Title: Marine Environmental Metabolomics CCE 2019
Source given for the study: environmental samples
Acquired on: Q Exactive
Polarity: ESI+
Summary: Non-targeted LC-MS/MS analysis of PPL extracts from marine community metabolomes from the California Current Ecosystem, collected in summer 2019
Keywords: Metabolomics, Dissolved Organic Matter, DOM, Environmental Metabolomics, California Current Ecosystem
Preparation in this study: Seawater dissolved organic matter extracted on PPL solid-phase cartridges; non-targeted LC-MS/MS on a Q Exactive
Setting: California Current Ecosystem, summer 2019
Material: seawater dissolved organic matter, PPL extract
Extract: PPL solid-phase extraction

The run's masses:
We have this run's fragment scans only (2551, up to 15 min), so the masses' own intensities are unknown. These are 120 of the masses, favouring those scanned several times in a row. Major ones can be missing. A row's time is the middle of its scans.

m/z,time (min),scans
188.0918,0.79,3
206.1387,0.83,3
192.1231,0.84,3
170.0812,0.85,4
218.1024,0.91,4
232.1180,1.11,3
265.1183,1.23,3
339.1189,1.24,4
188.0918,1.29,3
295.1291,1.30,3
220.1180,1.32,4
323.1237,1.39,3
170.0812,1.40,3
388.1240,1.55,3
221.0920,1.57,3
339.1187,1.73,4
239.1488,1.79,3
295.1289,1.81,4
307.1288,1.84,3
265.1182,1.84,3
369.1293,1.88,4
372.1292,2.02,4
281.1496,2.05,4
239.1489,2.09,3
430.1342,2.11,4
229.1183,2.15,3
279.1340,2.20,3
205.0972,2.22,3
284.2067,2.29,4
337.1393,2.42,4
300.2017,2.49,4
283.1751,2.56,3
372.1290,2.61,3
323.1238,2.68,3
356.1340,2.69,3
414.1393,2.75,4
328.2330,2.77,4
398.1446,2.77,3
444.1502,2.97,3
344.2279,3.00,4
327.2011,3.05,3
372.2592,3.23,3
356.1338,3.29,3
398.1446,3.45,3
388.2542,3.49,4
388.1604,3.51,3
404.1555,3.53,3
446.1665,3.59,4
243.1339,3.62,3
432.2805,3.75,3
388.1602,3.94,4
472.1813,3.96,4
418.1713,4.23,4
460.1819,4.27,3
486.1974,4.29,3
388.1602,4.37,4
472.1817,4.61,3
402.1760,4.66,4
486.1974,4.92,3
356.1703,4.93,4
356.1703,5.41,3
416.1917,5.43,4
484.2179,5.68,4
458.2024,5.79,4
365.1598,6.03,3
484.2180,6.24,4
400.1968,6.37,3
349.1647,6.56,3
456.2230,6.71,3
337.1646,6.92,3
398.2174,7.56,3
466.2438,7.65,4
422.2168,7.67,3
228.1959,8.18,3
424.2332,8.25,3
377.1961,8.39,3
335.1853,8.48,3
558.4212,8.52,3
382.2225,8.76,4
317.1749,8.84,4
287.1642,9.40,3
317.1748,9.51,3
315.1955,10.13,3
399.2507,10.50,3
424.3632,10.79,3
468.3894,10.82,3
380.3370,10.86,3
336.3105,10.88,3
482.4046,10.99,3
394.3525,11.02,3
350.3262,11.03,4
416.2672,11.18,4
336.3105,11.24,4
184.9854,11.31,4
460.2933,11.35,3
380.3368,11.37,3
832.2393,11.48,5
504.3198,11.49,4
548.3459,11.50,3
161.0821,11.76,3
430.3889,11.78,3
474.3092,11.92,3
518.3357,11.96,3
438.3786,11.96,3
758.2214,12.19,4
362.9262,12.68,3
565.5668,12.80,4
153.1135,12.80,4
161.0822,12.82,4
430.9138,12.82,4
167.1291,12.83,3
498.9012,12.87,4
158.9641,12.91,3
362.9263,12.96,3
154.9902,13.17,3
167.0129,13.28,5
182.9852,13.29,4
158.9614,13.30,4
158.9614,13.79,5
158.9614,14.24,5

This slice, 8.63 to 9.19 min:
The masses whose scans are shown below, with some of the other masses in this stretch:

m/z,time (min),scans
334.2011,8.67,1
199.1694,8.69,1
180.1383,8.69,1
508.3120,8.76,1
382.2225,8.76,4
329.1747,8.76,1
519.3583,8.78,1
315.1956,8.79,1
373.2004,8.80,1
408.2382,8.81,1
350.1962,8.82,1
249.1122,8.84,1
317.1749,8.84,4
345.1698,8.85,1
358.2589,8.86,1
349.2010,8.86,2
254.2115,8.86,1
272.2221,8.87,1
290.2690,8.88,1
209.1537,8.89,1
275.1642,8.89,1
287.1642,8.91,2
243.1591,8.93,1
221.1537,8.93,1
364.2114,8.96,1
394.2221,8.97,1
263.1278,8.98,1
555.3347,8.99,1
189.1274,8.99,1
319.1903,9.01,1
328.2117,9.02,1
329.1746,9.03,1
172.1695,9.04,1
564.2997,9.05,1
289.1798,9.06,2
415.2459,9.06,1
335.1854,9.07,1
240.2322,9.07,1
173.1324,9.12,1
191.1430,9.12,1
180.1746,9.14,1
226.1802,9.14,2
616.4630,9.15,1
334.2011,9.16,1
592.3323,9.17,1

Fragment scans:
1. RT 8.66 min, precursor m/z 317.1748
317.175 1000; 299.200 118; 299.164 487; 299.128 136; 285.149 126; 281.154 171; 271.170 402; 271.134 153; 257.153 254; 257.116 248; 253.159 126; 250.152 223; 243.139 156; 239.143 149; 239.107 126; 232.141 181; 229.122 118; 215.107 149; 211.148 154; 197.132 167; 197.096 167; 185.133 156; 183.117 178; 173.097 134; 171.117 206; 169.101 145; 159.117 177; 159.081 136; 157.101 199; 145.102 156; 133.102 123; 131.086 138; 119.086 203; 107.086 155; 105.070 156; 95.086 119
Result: Likely formula C19H24O4 ([M+H]+, ion C19H25O4+).
Fragment ions:
  95.086: C7H11+
  105.070: C8H9+
  107.086: C8H11+
  119.086: C9H11+ loss of C10H14O4
  131.086: C10H11+ loss of C9H14O4
  133.102: C10H13+ loss of C9H12O4
  145.102: C11H13+ loss of C8H12O4
  157.101: C12H13+ loss of C7H12O4
  159.081: C11H11O+ loss of C8H14O3
  159.117: C12H15+ loss of C7H10O4
  169.101: C13H13+ loss of C6H12O4
  171.117: C13H15+ loss of C6H10O4
  173.097: C12H13O+ loss of C7H12O3
  183.117: C14H15+ loss of C5H10O4
  185.133: C14H17+ loss of C5H8O4
  197.096: C14H13O+ loss of C5H12O3
  197.132: C15H17+ loss of C4H8O4
  211.148: C16H19+ loss of C3H6O4
  215.107: C14H15O2+ loss of C5H10O2
  229.122: C15H17O2+ loss of C4H8O2
  239.107: C16H15O2+
  239.143: C17H19O+ loss of C2H6O3
  243.139: C16H19O2+ loss of C3H6O2
  253.159: C18H21O+ loss of CH2O2 + H2O
  271.134: C17H19O3+ loss of C2H6O
  271.170: C18H23O2+ loss of CH2O2
  281.154: C19H21O2+ loss of 2 H2O
  285.149: C18H21O3+ loss of CH4O
  299.164: C19H23O3+ loss of H2O
  317.175: C19H25O4+ (precursor)

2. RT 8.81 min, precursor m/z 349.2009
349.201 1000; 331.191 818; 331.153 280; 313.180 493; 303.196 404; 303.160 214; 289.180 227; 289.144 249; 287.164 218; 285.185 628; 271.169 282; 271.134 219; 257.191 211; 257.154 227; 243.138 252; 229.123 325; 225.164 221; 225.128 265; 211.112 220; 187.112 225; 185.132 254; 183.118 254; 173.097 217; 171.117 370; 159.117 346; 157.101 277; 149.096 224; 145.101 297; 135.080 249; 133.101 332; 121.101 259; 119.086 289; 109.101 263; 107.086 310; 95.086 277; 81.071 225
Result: Likely formula C20H28O5 ([M+H]+, ion C20H29O5+).
Fragment ions:
  81.071: C6H9+
  95.086: C7H11+
  107.086: C8H11+
  109.101: C8H13+
  119.086: C9H11+
  121.101: C9H13+
  133.101: C10H13+
  135.080: C9H11O+
  145.101: C11H13+
  149.096: C10H13O+
  157.101: C12H13+ loss of C8H16O5
  159.117: C12H15+ loss of C8H14O5
  171.117: C13H15+ loss of C7H14O5
  173.097: C12H13O+ loss of C8H16O4
  183.118: C14H15+ loss of C6H14O5
  185.132: C14H17+ loss of C6H12O5
  187.112: C13H15O+ loss of C7H14O4
  225.164: C17H21+ loss of C3H8O5
  229.123: C15H17O2+ loss of C5H12O3
  243.138: C16H19O2+ loss of C4H10O3
  257.154: C17H21O2+ loss of C3H8O3
  257.191: C18H25O+ loss of C2H4O4
  271.134: C17H19O3+
  287.164: C18H23O3+ loss of C2H6O2
  289.144: C17H21O4+ loss of C3H8O
  289.180: C18H25O3+ loss of C2H4O2
  303.160: C18H23O4+ loss of C2H6O
  303.196: C19H27O3+ loss of CH2O2
  313.180: C20H25O3+ loss of 2 H2O
  331.191: C20H27O4+ loss of H2O
  349.201: C20H29O5+ (precursor)

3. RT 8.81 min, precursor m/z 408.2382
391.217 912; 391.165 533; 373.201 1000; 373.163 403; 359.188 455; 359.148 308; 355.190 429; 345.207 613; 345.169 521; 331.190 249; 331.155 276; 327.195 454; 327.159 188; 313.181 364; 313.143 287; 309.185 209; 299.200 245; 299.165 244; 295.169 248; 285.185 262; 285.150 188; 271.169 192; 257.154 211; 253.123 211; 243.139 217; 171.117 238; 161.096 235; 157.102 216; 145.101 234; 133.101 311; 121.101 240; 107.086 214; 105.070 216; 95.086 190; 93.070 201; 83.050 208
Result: Likely formula C22H30O6 ([M+NH4]+, ion C22H34NO6+).
Fragment ions:
  83.050: C5H7O+
  93.070: C7H9+
  95.086: C7H11+
  105.070: C8H9+
  107.086: C8H11+
  121.101: C9H13+
  133.101: C10H13+
  145.101: C11H13+
  157.102: C12H13+
  161.096: C11H13O+
  171.117: C13H15+
  243.139: C16H19O2+ loss of C6H15NO4
  257.154: C17H21O2+ loss of C5H13NO4
  271.169: C18H23O2+ loss of C4H11NO4
  295.169: C20H23O2+
  299.165: C19H23O3+
  309.185: C21H25O2+
  313.181: C20H25O3+
  331.155: C19H23O5+
  345.207: C21H29O4+ loss of CH5NO2
  373.201: C22H29O5+ loss of H2O + NH3

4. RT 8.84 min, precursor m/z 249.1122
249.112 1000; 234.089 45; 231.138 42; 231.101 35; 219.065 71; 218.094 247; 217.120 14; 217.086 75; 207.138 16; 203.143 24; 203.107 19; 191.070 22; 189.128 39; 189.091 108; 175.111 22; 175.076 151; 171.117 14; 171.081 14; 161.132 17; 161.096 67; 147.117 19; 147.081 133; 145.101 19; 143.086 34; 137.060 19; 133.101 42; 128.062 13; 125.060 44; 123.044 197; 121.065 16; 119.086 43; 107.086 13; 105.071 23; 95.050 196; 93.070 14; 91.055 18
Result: Composition C14H17O4+; not identified further.
Fragment ions:
  91.055: C7H7+ loss of C7H10O4
  93.070: C7H9+ loss of C7H8O4
  95.050: C6H7O+ loss of C8H10O3
  105.071: C8H9+ loss of C6H8O4
  107.086: C8H11+ loss of C6H6O4
  119.086: C9H11+ loss of C5H6O4
  121.065: C8H9O+ loss of C6H8O3
  123.044: C7H7O2+ loss of C7H10O2
  125.060: C7H9O2+ loss of C7H8O2
  133.101: C10H13+ loss of C4H4O4
  137.060: C8H9O2+ loss of C6H8O2
  143.086: C11H11+ loss of C3H6O4
  145.101: C11H13+ loss of C3H4O4
  147.081: C10H11O+ loss of C4H6O3
  147.117: C11H15+ loss of C3H2O4
  161.096: C11H13O+ loss of C3H4O3
  161.132: C12H17+ loss of C2O4
  171.081: C12H11O+ loss of C2H6O3
  171.117: C13H15+ loss of CH2O4
  175.076: C11H11O2+ loss of C3H6O2
  189.091: C12H13O2+ loss of C2H4O2
  191.070: C11H11O3+ loss of C3H6O
  203.107: C13H15O2+ loss of CH2O2
  217.086: C13H13O3+ loss of CH4O
  218.094: C13H14O3+•
  219.065: C12H11O4+ loss of C2H6
  234.089: C13H14O4+•
  249.112: C14H17O4+ (precursor)

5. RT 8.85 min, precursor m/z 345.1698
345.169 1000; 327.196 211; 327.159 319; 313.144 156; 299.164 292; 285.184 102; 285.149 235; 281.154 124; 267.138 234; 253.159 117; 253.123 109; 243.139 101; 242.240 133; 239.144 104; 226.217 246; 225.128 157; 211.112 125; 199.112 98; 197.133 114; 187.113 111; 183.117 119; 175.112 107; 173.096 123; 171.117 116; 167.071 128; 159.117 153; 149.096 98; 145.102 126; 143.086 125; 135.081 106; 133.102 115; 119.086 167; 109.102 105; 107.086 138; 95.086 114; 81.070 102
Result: Composition C20H25O5+; not identified further.
Fragment ions:
  81.070: C6H9+
  95.086: C7H11+
  107.086: C8H11+
  109.102: C8H13+
  119.086: C9H11+
  133.102: C10H13+
  135.081: C9H11O+
  143.086: C11H11+
  145.102: C11H13+
  149.096: C10H13O+ loss of C10H12O4
  159.117: C12H15+ loss of C8H10O5
  167.071: C9H11O3+ loss of C11H14O2
  171.117: C13H15+ loss of C7H10O5
  173.096: C12H13O+ loss of C8H12O4
  175.112: C12H15O+ loss of C8H10O4
  183.117: C14H15+ loss of C6H10O5
  187.113: C13H15O+ loss of C7H10O4
  197.133: C15H17+ loss of C5H8O5
  199.112: C14H15O+ loss of C6H10O4
  211.112: C15H15O+ loss of C5H10O4
  225.128: C16H17O+ loss of C4H8O4
  239.144: C17H19O+ loss of C3H6O4
  243.139: C16H19O2+ loss of C4H6O3
  253.123: C17H17O2+ loss of C3H8O3
  253.159: C18H21O+ loss of C2H4O4
  267.138: C18H19O2+ loss of C2H6O3
  281.154: C19H21O2+ loss of CH2O2 + H2O
  285.149: C18H21O3+ loss of C2H4O2
  299.164: C19H23O3+ loss of CH2O2
  313.144: C19H21O4+ loss of CH4O
  327.159: C20H23O4+ loss of H2O
  345.169: C20H25O5+ (precursor)

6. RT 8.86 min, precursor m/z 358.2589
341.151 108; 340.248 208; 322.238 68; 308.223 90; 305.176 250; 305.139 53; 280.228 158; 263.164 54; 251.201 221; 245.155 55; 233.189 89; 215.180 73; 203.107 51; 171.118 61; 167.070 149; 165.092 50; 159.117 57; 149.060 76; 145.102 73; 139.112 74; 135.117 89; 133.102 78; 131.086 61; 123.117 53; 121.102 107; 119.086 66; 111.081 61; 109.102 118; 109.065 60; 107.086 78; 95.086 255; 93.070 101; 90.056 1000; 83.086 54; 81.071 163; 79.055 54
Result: Likely formula C19H35NO5 ([M+H]+, ion C19H36NO5+). Likely class: Carboxylic acids and derivatives.
Fragment ions:
  79.055: C6H7+
  81.071: C6H9+
  83.086: C6H11+
  90.056: C3H8NO2+
  93.070: C7H9+
  95.086: C7H11+
  107.086: C8H11+
  109.065: C7H9O+
  109.102: C8H13+
  111.081: C7H11O+
  119.086: C9H11+
  121.102: C9H13+
  123.117: C9H15+
  131.086: C10H11+
  133.102: C10H13+
  135.117: C10H15+
  139.112: C9H15O+
  145.102: C11H13+
  149.060: C9H9O2+
  159.117: C12H15+
  165.092: C10H13O2+
  167.070: C9H11O3+
  171.118: C13H15+
  215.180: C16H23+
  245.155: C16H21O2+
  251.201: C16H27O2+ loss of C3H9NO3
  263.164: C16H23O3+
  280.228: C17H30NO2+ loss of C2H6O3
  308.223: C18H30NO3+
  322.238: C19H32NO3+ loss of 2 H2O
  340.248: C19H34NO4+ loss of H2O

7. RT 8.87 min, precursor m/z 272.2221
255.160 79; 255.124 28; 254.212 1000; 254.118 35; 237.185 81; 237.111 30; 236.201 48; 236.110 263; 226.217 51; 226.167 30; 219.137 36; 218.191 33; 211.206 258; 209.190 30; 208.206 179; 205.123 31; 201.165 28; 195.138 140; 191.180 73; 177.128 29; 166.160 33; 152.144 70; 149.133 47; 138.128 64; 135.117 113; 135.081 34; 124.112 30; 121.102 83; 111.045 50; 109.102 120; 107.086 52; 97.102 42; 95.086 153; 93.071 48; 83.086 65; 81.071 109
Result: Likely formula C15H29NO3 ([M+H]+, ion C15H30NO3+).
Fragment ions:
  81.071: C6H9+ loss of C9H21NO3
  83.086: C6H11+ loss of C9H19NO3
  93.071: C7H9+
  95.086: C7H11+ loss of C8H19NO3
  97.102: C7H13+ loss of C8H17NO3
  107.086: C8H11+
  109.102: C8H13+ loss of C7H17NO3
  111.045: C6H7O2+
  121.102: C9H13+
  135.117: C10H15+
  138.128: C9H16N+ loss of C6H14O3
  149.133: C11H17+
  152.144: C10H18N+ loss of C5H12O3
  191.180: C14H23+
  195.138: C12H19O2+
  208.206: C14H26N+ loss of CH2O2 + H2O
  211.206: C14H27O+ loss of CH3NO2
  226.217: C14H28NO+ loss of CH2O2
  236.201: C15H26NO+ loss of 2 H2O
  237.185: C15H25O2+ loss of H2O + NH3
  254.212: C15H28NO2+ loss of H2O
Chance of each structure for C15H29NO3 [M+H]+:
  0.16 15-amino-15-oxopentadecanoic acid, NC(=O)CCCCCCCCCCCCCC(=O)O (in silico)
  0.84 something else

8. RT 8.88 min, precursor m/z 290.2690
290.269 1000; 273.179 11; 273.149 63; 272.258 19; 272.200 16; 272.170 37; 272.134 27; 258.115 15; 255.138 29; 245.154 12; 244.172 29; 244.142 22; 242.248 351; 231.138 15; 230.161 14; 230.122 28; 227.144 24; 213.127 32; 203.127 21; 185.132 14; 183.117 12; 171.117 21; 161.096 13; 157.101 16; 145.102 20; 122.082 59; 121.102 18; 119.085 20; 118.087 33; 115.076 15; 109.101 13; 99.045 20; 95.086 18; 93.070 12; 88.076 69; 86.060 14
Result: Composition C16H36NO3+; not identified further.
Fragment ions:
  86.060: C4H8NO+
  88.076: C4H10NO+
  95.086: C7H11+
  99.045: C5H7O2+
  115.076: C6H11O2+
  118.087: C5H12NO2+ loss of C11H24O
  119.085: C9H11+
  121.102: C9H13+
  122.082: C4H12NO3+ loss of C12H24
  242.248: C15H32NO+ loss of CH4O2
  290.269: C16H36NO3+ (precursor)
Chance of each structure:
  0.10 16-hydroxypalmitic acid, O=C(O)CCCCCCCCCCCCCCCO as [M+NH4]+
  0.06 hydroxyhexadecanoate, CCCCCCCCCCCCCCC(O)C(=O)O as [M+NH4]+
  0.03 N,N-bis(2-hydroxyethyl)dodecan-1-amine oxide, CCCCCCCCCCCC[N+]([O-])(CCO)CCO as [M+H]+
  0.81 something else

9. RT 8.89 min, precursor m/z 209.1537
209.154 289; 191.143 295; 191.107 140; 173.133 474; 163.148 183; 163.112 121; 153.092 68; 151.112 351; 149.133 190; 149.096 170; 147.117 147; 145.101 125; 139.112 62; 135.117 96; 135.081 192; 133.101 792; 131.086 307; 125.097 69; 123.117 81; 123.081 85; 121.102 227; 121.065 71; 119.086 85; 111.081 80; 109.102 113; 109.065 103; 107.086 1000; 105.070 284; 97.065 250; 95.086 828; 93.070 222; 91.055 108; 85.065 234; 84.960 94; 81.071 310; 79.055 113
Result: Composition C13H21O2+; not identified further.
Fragment ions:
  79.055: C6H7+ loss of C7H14O2
  81.071: C6H9+ loss of C7H12O2
  85.065: C5H9O+ loss of C8H12O
  91.055: C7H7+ loss of C6H14O2
  93.070: C7H9+ loss of C6H12O2
  95.086: C7H11+ loss of C6H10O2
  97.065: C6H9O+ loss of C7H12O
  105.070: C8H9+ loss of C5H12O2
  107.086: C8H11+ loss of C5H10O2
  109.065: C7H9O+ loss of C6H12O
  109.102: C8H13+ loss of C5H8O2
  111.081: C7H11O+ loss of C6H10O
  119.086: C9H11+ loss of C4H10O2
  121.065: C8H9O+ loss of C5H12O
  121.102: C9H13+ loss of C4H8O2
  123.081: C8H11O+ loss of C5H10O
  123.117: C9H15+ loss of C4H6O2
  125.097: C8H13O+ loss of C5H8O
  131.086: C10H11+
  133.101: C10H13+ loss of C3H8O2
  135.081: C9H11O+ loss of C4H10O
  135.117: C10H15+ loss of C3H6O2
  139.112: C9H15O+ loss of C4H6O
  145.101: C11H13+
  147.117: C11H15+ loss of C2H6O2
  149.096: C10H13O+ loss of C3H8O
  149.133: C11H17+ loss of C2H4O2
  151.112: C10H15O+ loss of C3H6O
  153.092: C9H13O2+ loss of C4H8
  163.112: C11H15O+ loss of C2H6O
  163.148: C12H19+ loss of CH2O2
  173.133: C13H17+ loss of 2 H2O
  191.143: C13H19O+ loss of H2O
  209.154: C13H21O2+ (precursor)

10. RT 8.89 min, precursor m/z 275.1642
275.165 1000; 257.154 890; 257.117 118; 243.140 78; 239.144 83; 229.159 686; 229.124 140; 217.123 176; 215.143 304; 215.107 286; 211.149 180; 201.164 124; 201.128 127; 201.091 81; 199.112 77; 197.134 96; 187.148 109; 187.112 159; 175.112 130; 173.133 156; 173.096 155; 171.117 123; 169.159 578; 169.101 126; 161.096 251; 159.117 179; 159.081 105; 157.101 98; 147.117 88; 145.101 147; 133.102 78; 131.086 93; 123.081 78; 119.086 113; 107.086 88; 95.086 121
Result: Composition C17H23O3+; not identified further.
Fragment ions:
  95.086: C7H11+ loss of C10H12O3
  107.086: C8H11+ loss of C9H12O3
  119.086: C9H11+ loss of C8H12O3
  123.081: C8H11O+ loss of C9H12O2
  131.086: C10H11+ loss of C7H12O3
  133.102: C10H13+ loss of C7H10O3
  145.101: C11H13+ loss of C6H10O3
  147.117: C11H15+ loss of C6H8O3
  157.101: C12H13+ loss of C5H10O3
  159.081: C11H11O+ loss of C6H12O2
  159.117: C12H15+ loss of C5H8O3
  161.096: C11H13O+ loss of C6H10O2
  169.101: C13H13+ loss of C4H10O3
  171.117: C13H15+ loss of C4H8O3
  173.096: C12H13O+ loss of C5H10O2
  173.133: C13H17+ loss of C4H6O3
  175.112: C12H15O+ loss of C5H8O2
  187.112: C13H15O+ loss of C4H8O2
  187.148: C14H19+ loss of C3H4O3
  197.134: C15H17+ loss of C2H6O3
  199.112: C14H15O+ loss of C3H8O2
  201.091: C13H13O2+ loss of C4H10O
  201.128: C14H17O+ loss of C3H6O2
  201.164: C15H21+ loss of C2H2O3
  211.149: C16H19+ loss of CH2O2 + H2O
  215.107: C14H15O2+ loss of C3H8O
  215.143: C15H19O+ loss of C2H4O2
  217.123: C14H17O2+ loss of C3H6O
  229.124: C15H17O2+ loss of C2H6O
  229.159: C16H21O+ loss of CH2O2
  239.144: C17H19O+ loss of 2 H2O
  243.140: C16H19O2+ loss of CH4O
  257.154: C17H21O2+ loss of H2O
  275.165: C17H23O3+ (precursor)

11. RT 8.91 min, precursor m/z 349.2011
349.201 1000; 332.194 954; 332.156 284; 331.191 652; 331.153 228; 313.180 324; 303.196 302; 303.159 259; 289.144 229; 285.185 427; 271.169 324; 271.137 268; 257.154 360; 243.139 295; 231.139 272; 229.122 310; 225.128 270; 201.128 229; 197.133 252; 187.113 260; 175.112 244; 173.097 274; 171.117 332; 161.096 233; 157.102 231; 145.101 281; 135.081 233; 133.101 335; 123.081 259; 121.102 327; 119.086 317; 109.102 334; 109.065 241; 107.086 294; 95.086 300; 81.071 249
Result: Likely formula C20H28O5 ([M+H]+, ion C20H29O5+).
Fragment ions:
  81.071: C6H9+
  95.086: C7H11+
  107.086: C8H11+
  109.065: C7H9O+
  109.102: C8H13+
  119.086: C9H11+
  121.102: C9H13+
  123.081: C8H11O+
  133.101: C10H13+
  135.081: C9H11O+
  145.101: C11H13+
  157.102: C12H13+ loss of C8H16O5
  161.096: C11H13O+ loss of C9H16O4
  171.117: C13H15+ loss of C7H14O5
  173.097: C12H13O+ loss of C8H16O4
  175.112: C12H15O+ loss of C8H14O4
  187.113: C13H15O+ loss of C7H14O4
  197.133: C15H17+ loss of C5H12O5
  201.128: C14H17O+ loss of C6H12O4
  231.139: C15H19O2+ loss of C5H10O3
  243.139: C16H19O2+ loss of C4H10O3
  257.154: C17H21O2+ loss of C3H8O3
  285.185: C19H25O2+ loss of CH2O2 + H2O
  289.144: C17H21O4+ loss of C3H8O
  303.159: C18H23O4+ loss of C2H6O
  303.196: C19H27O3+ loss of CH2O2
  313.180: C20H25O3+ loss of 2 H2O
  331.191: C20H27O4+ loss of H2O
  349.201: C20H29O5+ (precursor)
Chance of each structure for C20H28O5 [M+H]+:
  0.07 Tricholomalide A, C=C1COC2C3C(=O)CC(C(C)C)C3(C)CC3OC(=O)CC3(C)C12O
  0.04 CC(C)C12C=C3C(O)CC4C5(C)CCC(OC5=O)C4(C)C3(CC1)OO2
  0.89 something else

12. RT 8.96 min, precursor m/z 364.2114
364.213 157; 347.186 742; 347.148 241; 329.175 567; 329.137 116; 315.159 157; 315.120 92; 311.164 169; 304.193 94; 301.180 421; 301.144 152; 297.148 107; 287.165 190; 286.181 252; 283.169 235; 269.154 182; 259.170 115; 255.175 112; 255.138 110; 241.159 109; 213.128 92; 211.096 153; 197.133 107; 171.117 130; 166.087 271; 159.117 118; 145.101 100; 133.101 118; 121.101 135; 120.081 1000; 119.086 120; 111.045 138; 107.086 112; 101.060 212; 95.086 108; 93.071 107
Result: Composition C20H30NO5+; not identified further.
Fragment ions:
  93.071: C7H9+
  95.086: C7H11+
  101.060: C5H9O2+
  107.086: C8H11+
  111.045: C6H7O2+
  119.086: C9H11+
  121.101: C9H13+
  133.101: C10H13+
  145.101: C11H13+
  159.117: C12H15+
  166.087: C9H12NO2+ loss of C11H18O3
  171.117: C13H15+ loss of C7H15NO5
  197.133: C15H17+ loss of C5H13NO5
  213.128: C15H17O+ loss of C5H13NO4
  241.159: C17H21O+ loss of C3H9NO4
  255.138: C17H19O2+
  255.175: C18H23O+ loss of C2H7NO4
  259.170: C17H23O2+ loss of C3H7NO3
  269.154: C18H21O2+
  286.181: C18H24NO2+ loss of C2H6O3
  287.165: C18H23O3+ loss of C2H7NO2
  301.144: C18H21O4+
  301.180: C19H25O3+ loss of CH5NO2
  304.193: C18H26NO3+ loss of C2H4O2
  315.159: C19H23O4+
  347.186: C20H27O5+ loss of NH3
  364.213: C20H30NO5+ (precursor)

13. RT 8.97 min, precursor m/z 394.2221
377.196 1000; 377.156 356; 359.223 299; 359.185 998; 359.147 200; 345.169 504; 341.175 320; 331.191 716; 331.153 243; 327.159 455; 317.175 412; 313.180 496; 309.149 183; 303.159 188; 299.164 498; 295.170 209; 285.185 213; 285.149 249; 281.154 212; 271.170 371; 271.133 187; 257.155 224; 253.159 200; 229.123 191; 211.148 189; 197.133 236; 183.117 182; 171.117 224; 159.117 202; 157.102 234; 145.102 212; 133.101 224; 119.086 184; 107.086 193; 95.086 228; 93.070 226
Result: Likely formula C21H28O6 ([M+NH4]+, ion C21H32NO6+).
Fragment ions:
  93.070: C7H9+
  95.086: C7H11+
  107.086: C8H11+
  119.086: C9H11+
  133.101: C10H13+
  145.102: C11H13+
  157.102: C12H13+
  159.117: C12H15+
  171.117: C13H15+
  183.117: C14H15+
  197.133: C15H17+ loss of C6H15NO6
  211.148: C16H19+ loss of C5H13NO6
  229.123: C15H17O2+ loss of C6H15NO4
  253.159: C18H21O+
  257.155: C17H21O2+ loss of C4H11NO4
  271.170: C18H23O2+ loss of C3H9NO4
  281.154: C19H21O2+
  285.149: C18H21O3+
  285.185: C19H25O2+ loss of C2H7NO4
  295.170: C20H23O2+
  299.164: C19H23O3+
  303.159: C18H23O4+ loss of C3H9NO2
  309.149: C20H21O3+
  313.180: C20H25O3+
  317.175: C19H25O4+ loss of C2H7NO2
  327.159: C20H23O4+
  331.191: C20H27O4+ loss of CH5NO2
  341.175: C21H25O4+ loss of 2 H2O + NH3
  359.185: C21H27O5+ loss of H2O + NH3
  377.196: C21H29O6+ loss of NH3

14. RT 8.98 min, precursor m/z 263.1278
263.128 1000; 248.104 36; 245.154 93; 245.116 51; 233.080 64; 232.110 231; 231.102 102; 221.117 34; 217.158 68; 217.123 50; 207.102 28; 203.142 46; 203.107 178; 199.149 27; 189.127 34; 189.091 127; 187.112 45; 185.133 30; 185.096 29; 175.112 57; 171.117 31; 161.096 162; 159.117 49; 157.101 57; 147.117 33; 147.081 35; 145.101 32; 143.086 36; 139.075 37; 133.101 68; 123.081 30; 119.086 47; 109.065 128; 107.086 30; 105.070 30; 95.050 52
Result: Composition C15H19O4+; not identified further.
Fragment ions:
  95.050: C6H7O+ loss of C9H12O3
  105.070: C8H9+ loss of C7H10O4
  107.086: C8H11+ loss of C7H8O4
  109.065: C7H9O+ loss of C8H10O3
  119.086: C9H11+ loss of C6H8O4
  123.081: C8H11O+ loss of C7H8O3
  133.101: C10H13+ loss of C5H6O4
  139.075: C8H11O2+ loss of C7H8O2
  143.086: C11H11+ loss of C4H8O4
  145.101: C11H13+ loss of C4H6O4
  147.081: C10H11O+ loss of C5H8O3
  147.117: C11H15+ loss of C4H4O4
  157.101: C12H13+ loss of C3H6O4
  159.117: C12H15+ loss of C3H4O4
  161.096: C11H13O+ loss of C4H6O3
  171.117: C13H15+ loss of C2H4O4
  175.112: C12H15O+ loss of C3H4O3
  185.096: C13H13O+ loss of C2H6O3
  185.133: C14H17+ loss of CH2O4
  187.112: C13H15O+ loss of C2H4O3
  189.091: C12H13O2+ loss of C3H6O2
  189.127: C13H17O+ loss of C2H2O3
  203.107: C13H15O2+ loss of C2H4O2
  207.102: C12H15O3+ loss of C3H4O
  217.123: C14H17O2+ loss of CH2O2
  221.117: C13H17O3+ loss of C2H2O
  231.102: C14H15O3+ loss of CH4O
  232.110: C14H16O3+•
  263.128: C15H19O4+ (precursor)

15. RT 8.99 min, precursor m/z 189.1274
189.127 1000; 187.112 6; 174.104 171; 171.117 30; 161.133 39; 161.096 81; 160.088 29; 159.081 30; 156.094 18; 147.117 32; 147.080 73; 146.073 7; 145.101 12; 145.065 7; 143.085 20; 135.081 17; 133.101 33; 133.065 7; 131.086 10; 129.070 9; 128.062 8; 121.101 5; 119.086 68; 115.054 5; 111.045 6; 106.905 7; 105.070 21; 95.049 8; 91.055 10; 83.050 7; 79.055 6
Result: Composition C13H17O+; not identified further.
Fragment ions:
  83.050: C5H7O+ loss of C8H10
  91.055: C7H7+ loss of C6H10O
  95.049: C6H7O+ loss of C7H10
  105.070: C8H9+ loss of C5H8O
  119.086: C9H11+ loss of C4H6O
  129.070: C10H9+ loss of C3H8O
  131.086: C10H11+ loss of C3H6O
  133.065: C9H9O+ loss of C4H8
  133.101: C10H13+ loss of C3H4O
  135.081: C9H11O+ loss of C4H6
  143.085: C11H11+ loss of C2H6O
  145.065: C10H9O+ loss of C3H8
  145.101: C11H13+ loss of C2H4O
  147.080: C10H11O+ loss of C3H6
  147.117: C11H15+ loss of C2H2O
  156.094: C12H12+•
  159.081: C11H11O+ loss of C2H6
  160.088: C11H12O+•
  161.096: C11H13O+ loss of C2H4
  161.133: C12H17+ loss of CO
  171.117: C13H15+ loss of H2O
  174.104: C12H14O+•
  189.127: C13H17O+ (precursor)

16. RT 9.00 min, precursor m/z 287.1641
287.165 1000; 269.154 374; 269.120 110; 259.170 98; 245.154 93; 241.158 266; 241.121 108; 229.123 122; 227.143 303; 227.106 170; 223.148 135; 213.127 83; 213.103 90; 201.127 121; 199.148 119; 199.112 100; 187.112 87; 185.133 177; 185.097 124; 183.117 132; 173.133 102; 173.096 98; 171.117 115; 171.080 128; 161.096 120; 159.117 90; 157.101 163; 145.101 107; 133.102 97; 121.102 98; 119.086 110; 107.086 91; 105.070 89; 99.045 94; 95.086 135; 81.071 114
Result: Composition C18H23O3+; not identified further.
Fragment ions:
  81.071: C6H9+
  95.086: C7H11+ loss of C11H12O3
  99.045: C5H7O2+ loss of C13H16O
  105.070: C8H9+ loss of C10H14O3
  107.086: C8H11+ loss of C10H12O3
  119.086: C9H11+ loss of C9H12O3
  121.102: C9H13+ loss of C9H10O3
  133.102: C10H13+ loss of C8H10O3
  145.101: C11H13+ loss of C7H10O3
  157.101: C12H13+ loss of C6H10O3
  159.117: C12H15+ loss of C6H8O3
  161.096: C11H13O+ loss of C7H10O2
  171.080: C12H11O+ loss of C6H12O2
  171.117: C13H15+ loss of C5H8O3
  173.096: C12H13O+ loss of C6H10O2
  173.133: C13H17+ loss of C5H6O3
  183.117: C14H15+ loss of C4H8O3
  185.097: C13H13O+ loss of C5H10O2
  185.133: C14H17+ loss of C4H6O3
  187.112: C13H15O+ loss of C5H8O2
  199.112: C14H15O+ loss of C4H8O2
  201.127: C14H17O+ loss of C4H6O2
  213.127: C15H17O+ loss of C3H6O2
  223.148: C17H19+ loss of CH2O2 + H2O
  227.106: C15H15O2+ loss of C3H8O
  227.143: C16H19O+ loss of C2H4O2
  229.123: C15H17O2+ loss of C3H6O
  245.154: C16H21O2+ loss of C2H2O
  259.170: C17H23O2+ loss of CO
  269.154: C18H21O2+ loss of H2O
  287.165: C18H23O3+ (precursor)

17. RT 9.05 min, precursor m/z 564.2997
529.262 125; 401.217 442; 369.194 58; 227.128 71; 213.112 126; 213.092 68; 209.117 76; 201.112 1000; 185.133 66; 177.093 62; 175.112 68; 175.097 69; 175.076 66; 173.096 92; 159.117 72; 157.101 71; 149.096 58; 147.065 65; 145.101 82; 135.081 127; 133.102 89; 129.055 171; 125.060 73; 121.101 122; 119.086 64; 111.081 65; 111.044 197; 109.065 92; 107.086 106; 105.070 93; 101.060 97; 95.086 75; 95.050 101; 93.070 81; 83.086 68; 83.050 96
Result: Small ions: 135.081 C9H11O+, 133.102 C10H13+, 129.055 C6H9O3+, 125.060 C7H9O2+, 121.101 C9H13+, 119.086 C9H11+, 111.081 C7H11O+, 111.044 C6H7O2+, 109.065 C7H9O+, 107.086 C8H11+, 105.070 C8H9+, 101.060 C5H9O2+, 95.086 C7H11+, 95.050 C6H7O+, 93.070 C7H9+, 83.086 C6H11+, 83.050 C5H7O+.

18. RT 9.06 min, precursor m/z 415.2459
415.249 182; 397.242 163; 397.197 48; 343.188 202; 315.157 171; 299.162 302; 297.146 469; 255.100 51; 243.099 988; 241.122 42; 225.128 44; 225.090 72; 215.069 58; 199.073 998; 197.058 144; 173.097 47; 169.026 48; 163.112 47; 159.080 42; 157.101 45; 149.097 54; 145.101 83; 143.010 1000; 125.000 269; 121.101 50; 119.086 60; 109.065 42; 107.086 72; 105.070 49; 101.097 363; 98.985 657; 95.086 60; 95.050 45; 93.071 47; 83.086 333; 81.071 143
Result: [M+H]+ of C18H39O8P; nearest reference CCCCOCCOP(=O)(OCCOCCCC)OCCOCCC(C)O, or a close isomer.
Fragment ions:
  81.071: C6H9+
  83.086: C6H11+
  98.985: H4O4P+
  101.097: C6H13O+
  125.000: C2H6O4P+
  143.010: C2H8O5P+
  169.026: C4H10O5P+
  197.058: C6H14O5P+
  199.073: C6H16O5P+
  215.069: C6H16O6P+
  225.090: C8H18O5P+ loss of C10H22O3
  243.099: C8H20O6P+ loss of C10H20O2
  255.100: C9H20O6P+ loss of C9H20O2
  299.162: C12H28O6P+ loss of C6H12O2
  315.157: C12H28O7P+ loss of C6H12O
  415.249: C18H40O8P+ (precursor)

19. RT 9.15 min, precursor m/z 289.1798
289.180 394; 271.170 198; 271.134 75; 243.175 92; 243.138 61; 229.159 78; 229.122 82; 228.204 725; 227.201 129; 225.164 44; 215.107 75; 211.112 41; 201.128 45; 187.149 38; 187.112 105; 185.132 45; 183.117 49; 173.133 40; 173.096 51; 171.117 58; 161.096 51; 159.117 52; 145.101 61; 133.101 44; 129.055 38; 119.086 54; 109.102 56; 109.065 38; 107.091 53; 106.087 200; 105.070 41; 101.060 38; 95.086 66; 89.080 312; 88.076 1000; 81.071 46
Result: Best ion formula, uncertain: C18H25O3+. Much of the strong signal is not assigned to this ion.

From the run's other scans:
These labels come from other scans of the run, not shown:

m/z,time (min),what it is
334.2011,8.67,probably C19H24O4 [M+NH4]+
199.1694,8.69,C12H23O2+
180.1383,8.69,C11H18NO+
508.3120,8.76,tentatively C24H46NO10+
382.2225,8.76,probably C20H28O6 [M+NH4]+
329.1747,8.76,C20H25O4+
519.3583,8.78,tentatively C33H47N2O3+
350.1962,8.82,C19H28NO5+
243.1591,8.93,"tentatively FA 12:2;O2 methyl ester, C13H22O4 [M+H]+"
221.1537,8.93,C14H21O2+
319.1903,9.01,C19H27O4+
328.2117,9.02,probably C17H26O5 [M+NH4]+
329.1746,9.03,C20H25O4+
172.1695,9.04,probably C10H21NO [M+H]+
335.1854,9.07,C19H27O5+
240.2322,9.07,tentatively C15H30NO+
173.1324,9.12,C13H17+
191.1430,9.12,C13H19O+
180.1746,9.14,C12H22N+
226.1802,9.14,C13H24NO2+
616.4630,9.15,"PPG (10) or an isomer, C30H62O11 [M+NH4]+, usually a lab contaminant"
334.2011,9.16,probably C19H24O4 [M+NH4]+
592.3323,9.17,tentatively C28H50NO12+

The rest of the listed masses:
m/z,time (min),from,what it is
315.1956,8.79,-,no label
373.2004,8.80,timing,probably [M+H-H2O]+ of the molecule that gives 408.2382 (C22H30O6)
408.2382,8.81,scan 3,probably C22H30O6 [M+NH4]+
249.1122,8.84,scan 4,C14H17O4+
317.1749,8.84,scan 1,probably C19H24O4 [M+H]+
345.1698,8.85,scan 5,C20H25O5+
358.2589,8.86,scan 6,probably C19H35NO5 [M+H]+
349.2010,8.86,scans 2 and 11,probably C20H28O5 [M+H]+
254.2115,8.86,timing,probably [M+H-H2O]+ of the molecule that gives 272.2221 (C15H29NO3)
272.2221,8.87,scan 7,probably C15H29NO3 [M+H]+
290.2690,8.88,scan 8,C16H36NO3+
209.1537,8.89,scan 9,C13H21O2+
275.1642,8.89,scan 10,C17H23O3+
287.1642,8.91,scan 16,C18H23O3+
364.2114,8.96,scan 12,C20H30NO5+
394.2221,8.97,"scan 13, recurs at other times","probably C21H28O6 [M+NH4]+ (perhaps background, or a peak's tail)"
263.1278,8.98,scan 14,C15H19O4+
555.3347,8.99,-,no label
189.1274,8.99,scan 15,C13H17O+
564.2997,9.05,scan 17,no label
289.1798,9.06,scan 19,tentatively C18H25O3+ (the spectrum may be mixed)
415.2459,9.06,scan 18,"tentatively CCCCOCCOP(=O)(OCCOCCCC)OCCOCCC(C)O or an isomer, C18H39O8P [M+H]+, usually a lab contaminant"

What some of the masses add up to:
- At 8.81 min, 2 masses probably come from one molecule, C22H30O6: 408.2382 [M+NH4]+ and 373.2004 [M+H-H2O]+.
- At 8.87 min, 2 masses probably come from one molecule, C15H29NO3: 272.2221 [M+H]+ and 254.2115 [M+H-H2O]+.